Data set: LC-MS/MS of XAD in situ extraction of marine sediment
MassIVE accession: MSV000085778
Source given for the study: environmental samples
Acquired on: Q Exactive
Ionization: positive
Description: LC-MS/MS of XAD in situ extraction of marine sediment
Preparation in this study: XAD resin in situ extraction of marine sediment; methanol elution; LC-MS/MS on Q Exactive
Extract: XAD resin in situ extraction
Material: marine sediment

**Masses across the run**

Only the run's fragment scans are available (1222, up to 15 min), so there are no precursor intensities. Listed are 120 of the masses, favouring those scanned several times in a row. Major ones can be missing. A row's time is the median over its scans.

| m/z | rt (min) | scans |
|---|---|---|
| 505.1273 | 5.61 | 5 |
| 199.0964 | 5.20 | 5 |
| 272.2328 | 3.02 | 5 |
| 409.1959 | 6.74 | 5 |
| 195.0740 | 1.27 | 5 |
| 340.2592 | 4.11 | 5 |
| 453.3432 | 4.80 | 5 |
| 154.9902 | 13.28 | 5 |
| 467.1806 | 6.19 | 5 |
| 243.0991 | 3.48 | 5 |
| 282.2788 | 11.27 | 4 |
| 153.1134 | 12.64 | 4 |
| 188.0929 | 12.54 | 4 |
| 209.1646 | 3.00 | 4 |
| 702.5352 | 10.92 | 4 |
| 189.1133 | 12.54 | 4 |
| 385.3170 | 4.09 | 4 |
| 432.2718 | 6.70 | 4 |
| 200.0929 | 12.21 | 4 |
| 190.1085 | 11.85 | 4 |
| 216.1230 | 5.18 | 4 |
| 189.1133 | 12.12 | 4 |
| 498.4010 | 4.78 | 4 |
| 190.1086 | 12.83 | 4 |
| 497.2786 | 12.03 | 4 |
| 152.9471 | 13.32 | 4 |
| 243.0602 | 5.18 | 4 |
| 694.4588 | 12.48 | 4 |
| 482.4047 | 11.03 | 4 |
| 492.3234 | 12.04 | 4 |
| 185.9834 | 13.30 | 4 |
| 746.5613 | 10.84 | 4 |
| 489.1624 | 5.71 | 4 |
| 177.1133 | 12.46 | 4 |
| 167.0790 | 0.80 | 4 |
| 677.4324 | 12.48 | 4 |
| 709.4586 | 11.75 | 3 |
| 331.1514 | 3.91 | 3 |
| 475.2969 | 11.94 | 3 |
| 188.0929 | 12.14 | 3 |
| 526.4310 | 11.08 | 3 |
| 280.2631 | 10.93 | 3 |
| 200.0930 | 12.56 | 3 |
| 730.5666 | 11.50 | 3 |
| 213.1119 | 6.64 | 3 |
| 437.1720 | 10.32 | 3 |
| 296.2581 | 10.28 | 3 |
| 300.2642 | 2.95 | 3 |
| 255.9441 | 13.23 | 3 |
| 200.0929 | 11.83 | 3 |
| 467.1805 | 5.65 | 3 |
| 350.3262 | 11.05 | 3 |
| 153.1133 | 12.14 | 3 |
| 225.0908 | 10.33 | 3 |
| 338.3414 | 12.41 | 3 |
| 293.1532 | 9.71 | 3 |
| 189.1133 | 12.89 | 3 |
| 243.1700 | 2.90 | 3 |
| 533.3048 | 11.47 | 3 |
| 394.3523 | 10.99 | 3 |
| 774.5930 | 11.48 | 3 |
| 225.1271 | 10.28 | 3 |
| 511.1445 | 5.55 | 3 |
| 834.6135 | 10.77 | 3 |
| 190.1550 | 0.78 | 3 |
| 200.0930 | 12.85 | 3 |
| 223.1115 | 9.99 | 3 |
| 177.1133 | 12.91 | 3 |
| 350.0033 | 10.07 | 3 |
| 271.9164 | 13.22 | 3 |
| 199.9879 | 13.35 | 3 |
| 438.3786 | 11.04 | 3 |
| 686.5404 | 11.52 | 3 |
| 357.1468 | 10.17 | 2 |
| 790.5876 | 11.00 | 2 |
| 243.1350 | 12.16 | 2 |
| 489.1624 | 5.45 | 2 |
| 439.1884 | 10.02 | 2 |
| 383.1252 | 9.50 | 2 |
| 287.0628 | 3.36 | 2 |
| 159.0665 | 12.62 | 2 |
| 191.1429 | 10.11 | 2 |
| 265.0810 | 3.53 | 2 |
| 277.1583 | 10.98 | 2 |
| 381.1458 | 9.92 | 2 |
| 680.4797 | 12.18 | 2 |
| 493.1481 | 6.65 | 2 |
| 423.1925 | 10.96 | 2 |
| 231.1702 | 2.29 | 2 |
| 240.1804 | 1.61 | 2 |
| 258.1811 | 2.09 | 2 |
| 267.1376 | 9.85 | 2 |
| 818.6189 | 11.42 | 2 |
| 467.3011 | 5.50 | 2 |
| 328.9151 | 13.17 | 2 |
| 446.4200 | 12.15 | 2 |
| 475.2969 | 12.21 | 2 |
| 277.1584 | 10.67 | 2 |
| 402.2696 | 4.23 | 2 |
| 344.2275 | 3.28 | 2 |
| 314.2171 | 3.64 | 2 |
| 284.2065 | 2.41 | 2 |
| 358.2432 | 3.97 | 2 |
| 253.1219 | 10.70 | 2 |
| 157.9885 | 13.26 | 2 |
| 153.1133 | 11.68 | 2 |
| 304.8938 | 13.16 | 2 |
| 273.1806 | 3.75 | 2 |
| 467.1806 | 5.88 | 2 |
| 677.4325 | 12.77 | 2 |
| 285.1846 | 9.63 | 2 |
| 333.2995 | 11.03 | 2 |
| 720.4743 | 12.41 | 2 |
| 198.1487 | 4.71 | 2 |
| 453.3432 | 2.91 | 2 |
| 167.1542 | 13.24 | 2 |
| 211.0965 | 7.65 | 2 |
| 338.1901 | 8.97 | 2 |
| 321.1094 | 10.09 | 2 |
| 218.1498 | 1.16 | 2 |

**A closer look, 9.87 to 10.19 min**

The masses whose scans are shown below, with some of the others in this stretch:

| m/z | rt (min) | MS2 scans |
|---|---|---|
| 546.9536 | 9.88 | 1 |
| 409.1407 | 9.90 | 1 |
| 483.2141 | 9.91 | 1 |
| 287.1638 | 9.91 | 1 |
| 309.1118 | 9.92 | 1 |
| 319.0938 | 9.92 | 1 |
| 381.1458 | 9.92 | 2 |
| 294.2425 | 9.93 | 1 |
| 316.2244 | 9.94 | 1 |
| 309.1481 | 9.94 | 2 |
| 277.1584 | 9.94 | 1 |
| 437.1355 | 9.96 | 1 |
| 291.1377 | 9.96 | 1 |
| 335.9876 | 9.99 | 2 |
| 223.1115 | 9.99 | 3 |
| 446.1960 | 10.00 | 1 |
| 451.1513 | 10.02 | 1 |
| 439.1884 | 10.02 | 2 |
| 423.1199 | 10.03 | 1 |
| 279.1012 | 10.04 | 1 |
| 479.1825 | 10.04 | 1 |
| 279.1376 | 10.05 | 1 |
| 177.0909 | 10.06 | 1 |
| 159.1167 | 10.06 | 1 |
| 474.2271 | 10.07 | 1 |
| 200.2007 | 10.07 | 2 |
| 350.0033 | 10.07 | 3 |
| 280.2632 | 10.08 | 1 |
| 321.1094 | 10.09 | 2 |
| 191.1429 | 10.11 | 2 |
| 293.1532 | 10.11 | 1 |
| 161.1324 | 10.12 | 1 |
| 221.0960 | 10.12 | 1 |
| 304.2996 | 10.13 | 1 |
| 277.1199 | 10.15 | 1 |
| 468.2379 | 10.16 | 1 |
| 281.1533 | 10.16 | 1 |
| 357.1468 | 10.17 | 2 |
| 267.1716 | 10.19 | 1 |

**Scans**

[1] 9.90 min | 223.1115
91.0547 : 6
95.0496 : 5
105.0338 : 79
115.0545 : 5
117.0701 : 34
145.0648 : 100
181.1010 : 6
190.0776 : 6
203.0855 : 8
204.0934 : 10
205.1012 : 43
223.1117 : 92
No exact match. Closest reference: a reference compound, Cc1ccc(C=CC(=O)c2ccccc2)c(C)c1 ([M+H]+ 237.1274), shifted by -14.0157 (-CH2). (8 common, 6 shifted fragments) Likely C16H14O, observed as [M+H]+. Most simply one CH2 fewer (demethylated form or lower homolog), position undetermined. The link is tentative.

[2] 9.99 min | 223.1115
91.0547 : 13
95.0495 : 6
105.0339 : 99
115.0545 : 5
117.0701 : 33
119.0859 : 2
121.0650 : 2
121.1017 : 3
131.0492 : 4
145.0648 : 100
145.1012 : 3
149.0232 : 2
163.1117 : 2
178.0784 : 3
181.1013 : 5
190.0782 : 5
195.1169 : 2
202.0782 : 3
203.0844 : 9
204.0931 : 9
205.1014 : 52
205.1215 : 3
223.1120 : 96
Likely formula C16H14O ([M+H]+, ion C16H15O+).
Possible structures for C16H14O [M+H]+ (probability):
- Dypnone, CC(=CC(=O)c1ccccc1)c1ccccc1 (0.27)
- 2-methyl-1,3-diphenylprop-2-en-1-one, CC(=Cc1ccccc1)C(=O)c1ccccc1 (0.04)
- other (0.69)

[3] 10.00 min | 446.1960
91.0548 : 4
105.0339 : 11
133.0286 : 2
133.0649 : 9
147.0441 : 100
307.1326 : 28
Best ion formula, uncertain: C27H28NO5+.

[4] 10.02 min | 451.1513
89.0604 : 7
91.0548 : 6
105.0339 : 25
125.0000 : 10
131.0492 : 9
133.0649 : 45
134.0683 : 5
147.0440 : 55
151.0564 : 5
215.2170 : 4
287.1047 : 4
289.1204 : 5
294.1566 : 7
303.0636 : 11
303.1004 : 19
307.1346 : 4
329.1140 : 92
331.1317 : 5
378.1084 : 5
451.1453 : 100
Low-mass fragments fit 133.0649 C9H9O+, 131.0492 C9H7O+, 91.0548 C7H7+, 89.0604 C4H9O2+. No confident formula. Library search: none.

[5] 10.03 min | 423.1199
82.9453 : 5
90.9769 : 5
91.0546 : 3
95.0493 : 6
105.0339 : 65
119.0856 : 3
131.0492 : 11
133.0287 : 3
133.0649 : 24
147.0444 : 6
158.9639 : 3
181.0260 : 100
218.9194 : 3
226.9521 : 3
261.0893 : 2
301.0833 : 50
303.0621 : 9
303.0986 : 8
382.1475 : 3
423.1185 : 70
Low-mass fragments fit 133.0649 C9H9O+, 131.0492 C9H7O+, 95.0493 C6H7O+. No confident formula. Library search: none.

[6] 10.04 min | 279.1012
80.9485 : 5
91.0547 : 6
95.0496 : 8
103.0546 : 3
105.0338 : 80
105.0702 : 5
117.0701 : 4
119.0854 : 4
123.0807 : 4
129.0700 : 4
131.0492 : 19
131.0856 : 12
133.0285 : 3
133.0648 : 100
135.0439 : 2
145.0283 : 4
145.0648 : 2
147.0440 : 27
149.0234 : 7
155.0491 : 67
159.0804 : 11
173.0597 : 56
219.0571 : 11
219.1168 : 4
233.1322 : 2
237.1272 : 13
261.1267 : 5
Likely formula C18H14O3 ([M+H]+, ion C18H15O3+).

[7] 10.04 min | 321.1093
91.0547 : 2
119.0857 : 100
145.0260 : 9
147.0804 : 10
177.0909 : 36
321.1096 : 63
Low-mass fragments fit 119.0857 C9H11+. No confident formula. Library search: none.

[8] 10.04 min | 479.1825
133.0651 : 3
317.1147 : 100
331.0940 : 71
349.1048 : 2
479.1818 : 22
No confident formula. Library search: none.

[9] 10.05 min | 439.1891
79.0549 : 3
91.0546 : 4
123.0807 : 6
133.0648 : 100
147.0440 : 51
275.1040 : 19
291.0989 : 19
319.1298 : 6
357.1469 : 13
Low-mass fragments fit 133.0648 C9H9O+, 123.0807 C8H11O+. Ranked ion formulas (unconfirmed): C21H31N2O6S+ 0.31. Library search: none.

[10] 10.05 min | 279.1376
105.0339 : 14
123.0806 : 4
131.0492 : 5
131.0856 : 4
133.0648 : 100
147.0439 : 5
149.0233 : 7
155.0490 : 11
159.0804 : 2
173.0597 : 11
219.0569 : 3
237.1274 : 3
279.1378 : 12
Likely formula C19H18O2 ([M+H]+, ion C19H19O2+).

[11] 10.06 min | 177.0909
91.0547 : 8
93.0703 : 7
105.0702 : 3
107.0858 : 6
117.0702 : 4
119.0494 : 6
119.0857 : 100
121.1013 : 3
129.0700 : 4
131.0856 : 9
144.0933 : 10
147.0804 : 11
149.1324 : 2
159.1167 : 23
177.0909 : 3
The ion is C11H13O2+.

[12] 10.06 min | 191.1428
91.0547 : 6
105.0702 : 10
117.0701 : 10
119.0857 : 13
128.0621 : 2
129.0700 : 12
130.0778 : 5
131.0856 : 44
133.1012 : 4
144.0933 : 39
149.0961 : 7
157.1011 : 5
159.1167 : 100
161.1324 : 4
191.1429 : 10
The ion is C13H19O+. Likely class: Benzene and substituted derivatives.

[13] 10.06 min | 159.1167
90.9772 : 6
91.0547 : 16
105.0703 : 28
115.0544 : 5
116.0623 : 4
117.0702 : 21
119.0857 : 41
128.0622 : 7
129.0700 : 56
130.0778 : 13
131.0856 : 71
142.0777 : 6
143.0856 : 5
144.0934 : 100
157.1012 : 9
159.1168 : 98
The ion is C12H15+.

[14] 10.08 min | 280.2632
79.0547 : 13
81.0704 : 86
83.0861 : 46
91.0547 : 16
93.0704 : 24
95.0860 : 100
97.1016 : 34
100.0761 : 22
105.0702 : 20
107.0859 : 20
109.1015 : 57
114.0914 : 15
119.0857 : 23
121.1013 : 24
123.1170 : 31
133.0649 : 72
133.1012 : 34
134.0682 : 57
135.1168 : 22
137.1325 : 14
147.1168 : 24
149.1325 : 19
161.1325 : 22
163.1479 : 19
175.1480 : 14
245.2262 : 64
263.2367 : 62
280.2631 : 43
Mass differences fit NH3 to 263.2367, H2O + NH3 to 245.2262. Likely the lipid FA 18:2 amide (C18H33NO, [M+H]+).

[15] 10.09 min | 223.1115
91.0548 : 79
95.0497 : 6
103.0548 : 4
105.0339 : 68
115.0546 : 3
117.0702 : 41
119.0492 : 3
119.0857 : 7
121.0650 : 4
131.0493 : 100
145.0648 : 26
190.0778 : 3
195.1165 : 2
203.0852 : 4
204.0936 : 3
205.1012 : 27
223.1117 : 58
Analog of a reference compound (Cc1ccc(C=CC(=O)c2ccccc2)c(C)c1); mass difference -14.0157, -CH2. 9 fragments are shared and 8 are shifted. So [M+H]+ of C16H14O. Likely change: one CH2 fewer (demethylated form or lower homolog). The scaffold is a hypothesis.

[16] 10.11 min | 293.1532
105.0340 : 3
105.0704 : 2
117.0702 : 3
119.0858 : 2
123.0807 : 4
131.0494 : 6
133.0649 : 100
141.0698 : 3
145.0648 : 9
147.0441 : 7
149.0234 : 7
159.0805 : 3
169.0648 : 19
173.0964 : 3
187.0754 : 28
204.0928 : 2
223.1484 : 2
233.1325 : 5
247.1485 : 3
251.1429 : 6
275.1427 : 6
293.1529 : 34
The ion is C20H21O2+.

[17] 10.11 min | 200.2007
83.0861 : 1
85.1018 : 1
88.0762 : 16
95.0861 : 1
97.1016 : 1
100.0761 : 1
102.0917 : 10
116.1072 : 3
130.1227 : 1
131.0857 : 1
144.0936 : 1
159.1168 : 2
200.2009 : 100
Likely Dodecanamide, CCCCCCCCCCCC(N)=O or a close isomer (C12H25NO, [M+H]+). Likely class: Fatty Acyls.

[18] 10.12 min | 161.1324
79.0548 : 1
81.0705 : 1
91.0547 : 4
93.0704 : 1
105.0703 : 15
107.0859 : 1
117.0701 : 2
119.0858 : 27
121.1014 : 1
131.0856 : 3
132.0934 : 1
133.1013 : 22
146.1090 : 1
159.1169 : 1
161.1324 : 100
The ion is C12H17+.

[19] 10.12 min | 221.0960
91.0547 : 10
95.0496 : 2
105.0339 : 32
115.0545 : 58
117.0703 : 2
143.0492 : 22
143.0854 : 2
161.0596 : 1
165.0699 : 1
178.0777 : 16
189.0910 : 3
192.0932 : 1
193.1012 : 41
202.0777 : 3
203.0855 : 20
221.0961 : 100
Mass differences fit H2O to 203.0855, CO to 193.1012, C6H6 to 143.0492. Likely formula C16H12O ([M+H]+, ion C16H13O+).
Possible structures for C16H12O [M+H]+ (probability):
- 2,5-diphenylfuran, c1ccc(-c2ccc(-c3ccccc3)o2)cc1 (0.46)
- other (0.54)

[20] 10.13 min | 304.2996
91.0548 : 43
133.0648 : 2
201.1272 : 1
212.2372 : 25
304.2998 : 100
[M]+ of C21H38N: Benzododecinium, CCCCCCCCCCCC[N+](C)(C)Cc1ccccc1, or an isomer much like it. Likely class: Benzene and substituted derivatives.

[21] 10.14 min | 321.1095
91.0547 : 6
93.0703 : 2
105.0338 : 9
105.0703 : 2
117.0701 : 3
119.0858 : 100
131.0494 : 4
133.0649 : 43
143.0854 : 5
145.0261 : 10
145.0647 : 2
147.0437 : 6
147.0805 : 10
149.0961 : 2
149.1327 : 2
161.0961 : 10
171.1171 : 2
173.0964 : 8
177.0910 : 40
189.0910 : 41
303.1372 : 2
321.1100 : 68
Low-mass fragments fit 147.0805 C10H11O+, 133.0649 C9H9O+, 119.0858 C9H11+, 91.0547 C7H7+. No confident formula. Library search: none.

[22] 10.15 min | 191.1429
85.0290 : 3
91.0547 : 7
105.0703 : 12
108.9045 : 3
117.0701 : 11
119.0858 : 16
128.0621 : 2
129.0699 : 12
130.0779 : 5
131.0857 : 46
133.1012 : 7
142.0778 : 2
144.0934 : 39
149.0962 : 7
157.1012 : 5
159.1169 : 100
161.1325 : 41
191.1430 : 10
The ion is C13H19O+. Likely class: Benzene and substituted derivatives.

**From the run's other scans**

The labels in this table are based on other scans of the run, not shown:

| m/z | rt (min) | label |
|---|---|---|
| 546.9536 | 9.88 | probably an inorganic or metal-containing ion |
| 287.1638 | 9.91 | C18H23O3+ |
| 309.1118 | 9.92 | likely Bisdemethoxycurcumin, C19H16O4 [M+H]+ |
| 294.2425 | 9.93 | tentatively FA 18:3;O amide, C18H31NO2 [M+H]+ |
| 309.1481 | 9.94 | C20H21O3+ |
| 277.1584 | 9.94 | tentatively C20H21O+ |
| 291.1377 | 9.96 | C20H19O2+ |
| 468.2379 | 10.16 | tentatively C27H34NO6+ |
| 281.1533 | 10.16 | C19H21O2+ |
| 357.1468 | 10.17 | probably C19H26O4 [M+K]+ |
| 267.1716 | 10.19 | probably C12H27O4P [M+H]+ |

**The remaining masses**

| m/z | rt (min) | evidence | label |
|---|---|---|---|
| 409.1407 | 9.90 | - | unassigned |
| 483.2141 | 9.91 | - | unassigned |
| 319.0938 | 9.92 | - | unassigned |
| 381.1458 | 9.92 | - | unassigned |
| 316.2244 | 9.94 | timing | probably [M+Na]+ of the molecule that gives 294.2425 (tentatively FA 18:3;O amide) |
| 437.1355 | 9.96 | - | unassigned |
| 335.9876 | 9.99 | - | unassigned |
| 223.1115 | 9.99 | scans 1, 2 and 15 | probably C16H14O [M+H]+ |
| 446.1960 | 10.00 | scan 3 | tentatively C27H28NO5+ |
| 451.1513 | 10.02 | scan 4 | unassigned |
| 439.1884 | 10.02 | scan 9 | unassigned |
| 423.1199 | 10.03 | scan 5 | unassigned |
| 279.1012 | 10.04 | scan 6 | probably C18H14O3 [M+H]+ |
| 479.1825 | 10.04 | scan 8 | unassigned |
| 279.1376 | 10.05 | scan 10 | probably C19H18O2 [M+H]+ |
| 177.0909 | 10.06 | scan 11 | C11H13O2+ |
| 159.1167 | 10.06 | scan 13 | C12H15+ |
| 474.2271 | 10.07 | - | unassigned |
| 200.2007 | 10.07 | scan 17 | likely Dodecanamide or an isomer, C12H25NO [M+H]+, usually a lab contaminant |
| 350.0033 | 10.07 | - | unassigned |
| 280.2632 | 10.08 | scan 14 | likely FA 18:2 amide, C18H33NO [M+H]+ |
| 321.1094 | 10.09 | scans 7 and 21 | unassigned |
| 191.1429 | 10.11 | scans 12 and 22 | C13H19O+ |
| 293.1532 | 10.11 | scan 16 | C20H21O2+ |
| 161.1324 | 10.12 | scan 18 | C12H17+ |
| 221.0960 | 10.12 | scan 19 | probably C16H12O [M+H]+ |
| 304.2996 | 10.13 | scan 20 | Benzododecinium or an isomer, C21H38N [M]+, usually a lab contaminant |
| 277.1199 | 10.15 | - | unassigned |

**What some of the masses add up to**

- At 9.93 min, 2 masses probably come from one molecule, tentatively FA 18:3;O amide (C18H31NO2): 294.2425 [M+H]+ and 316.2244 [M+Na]+.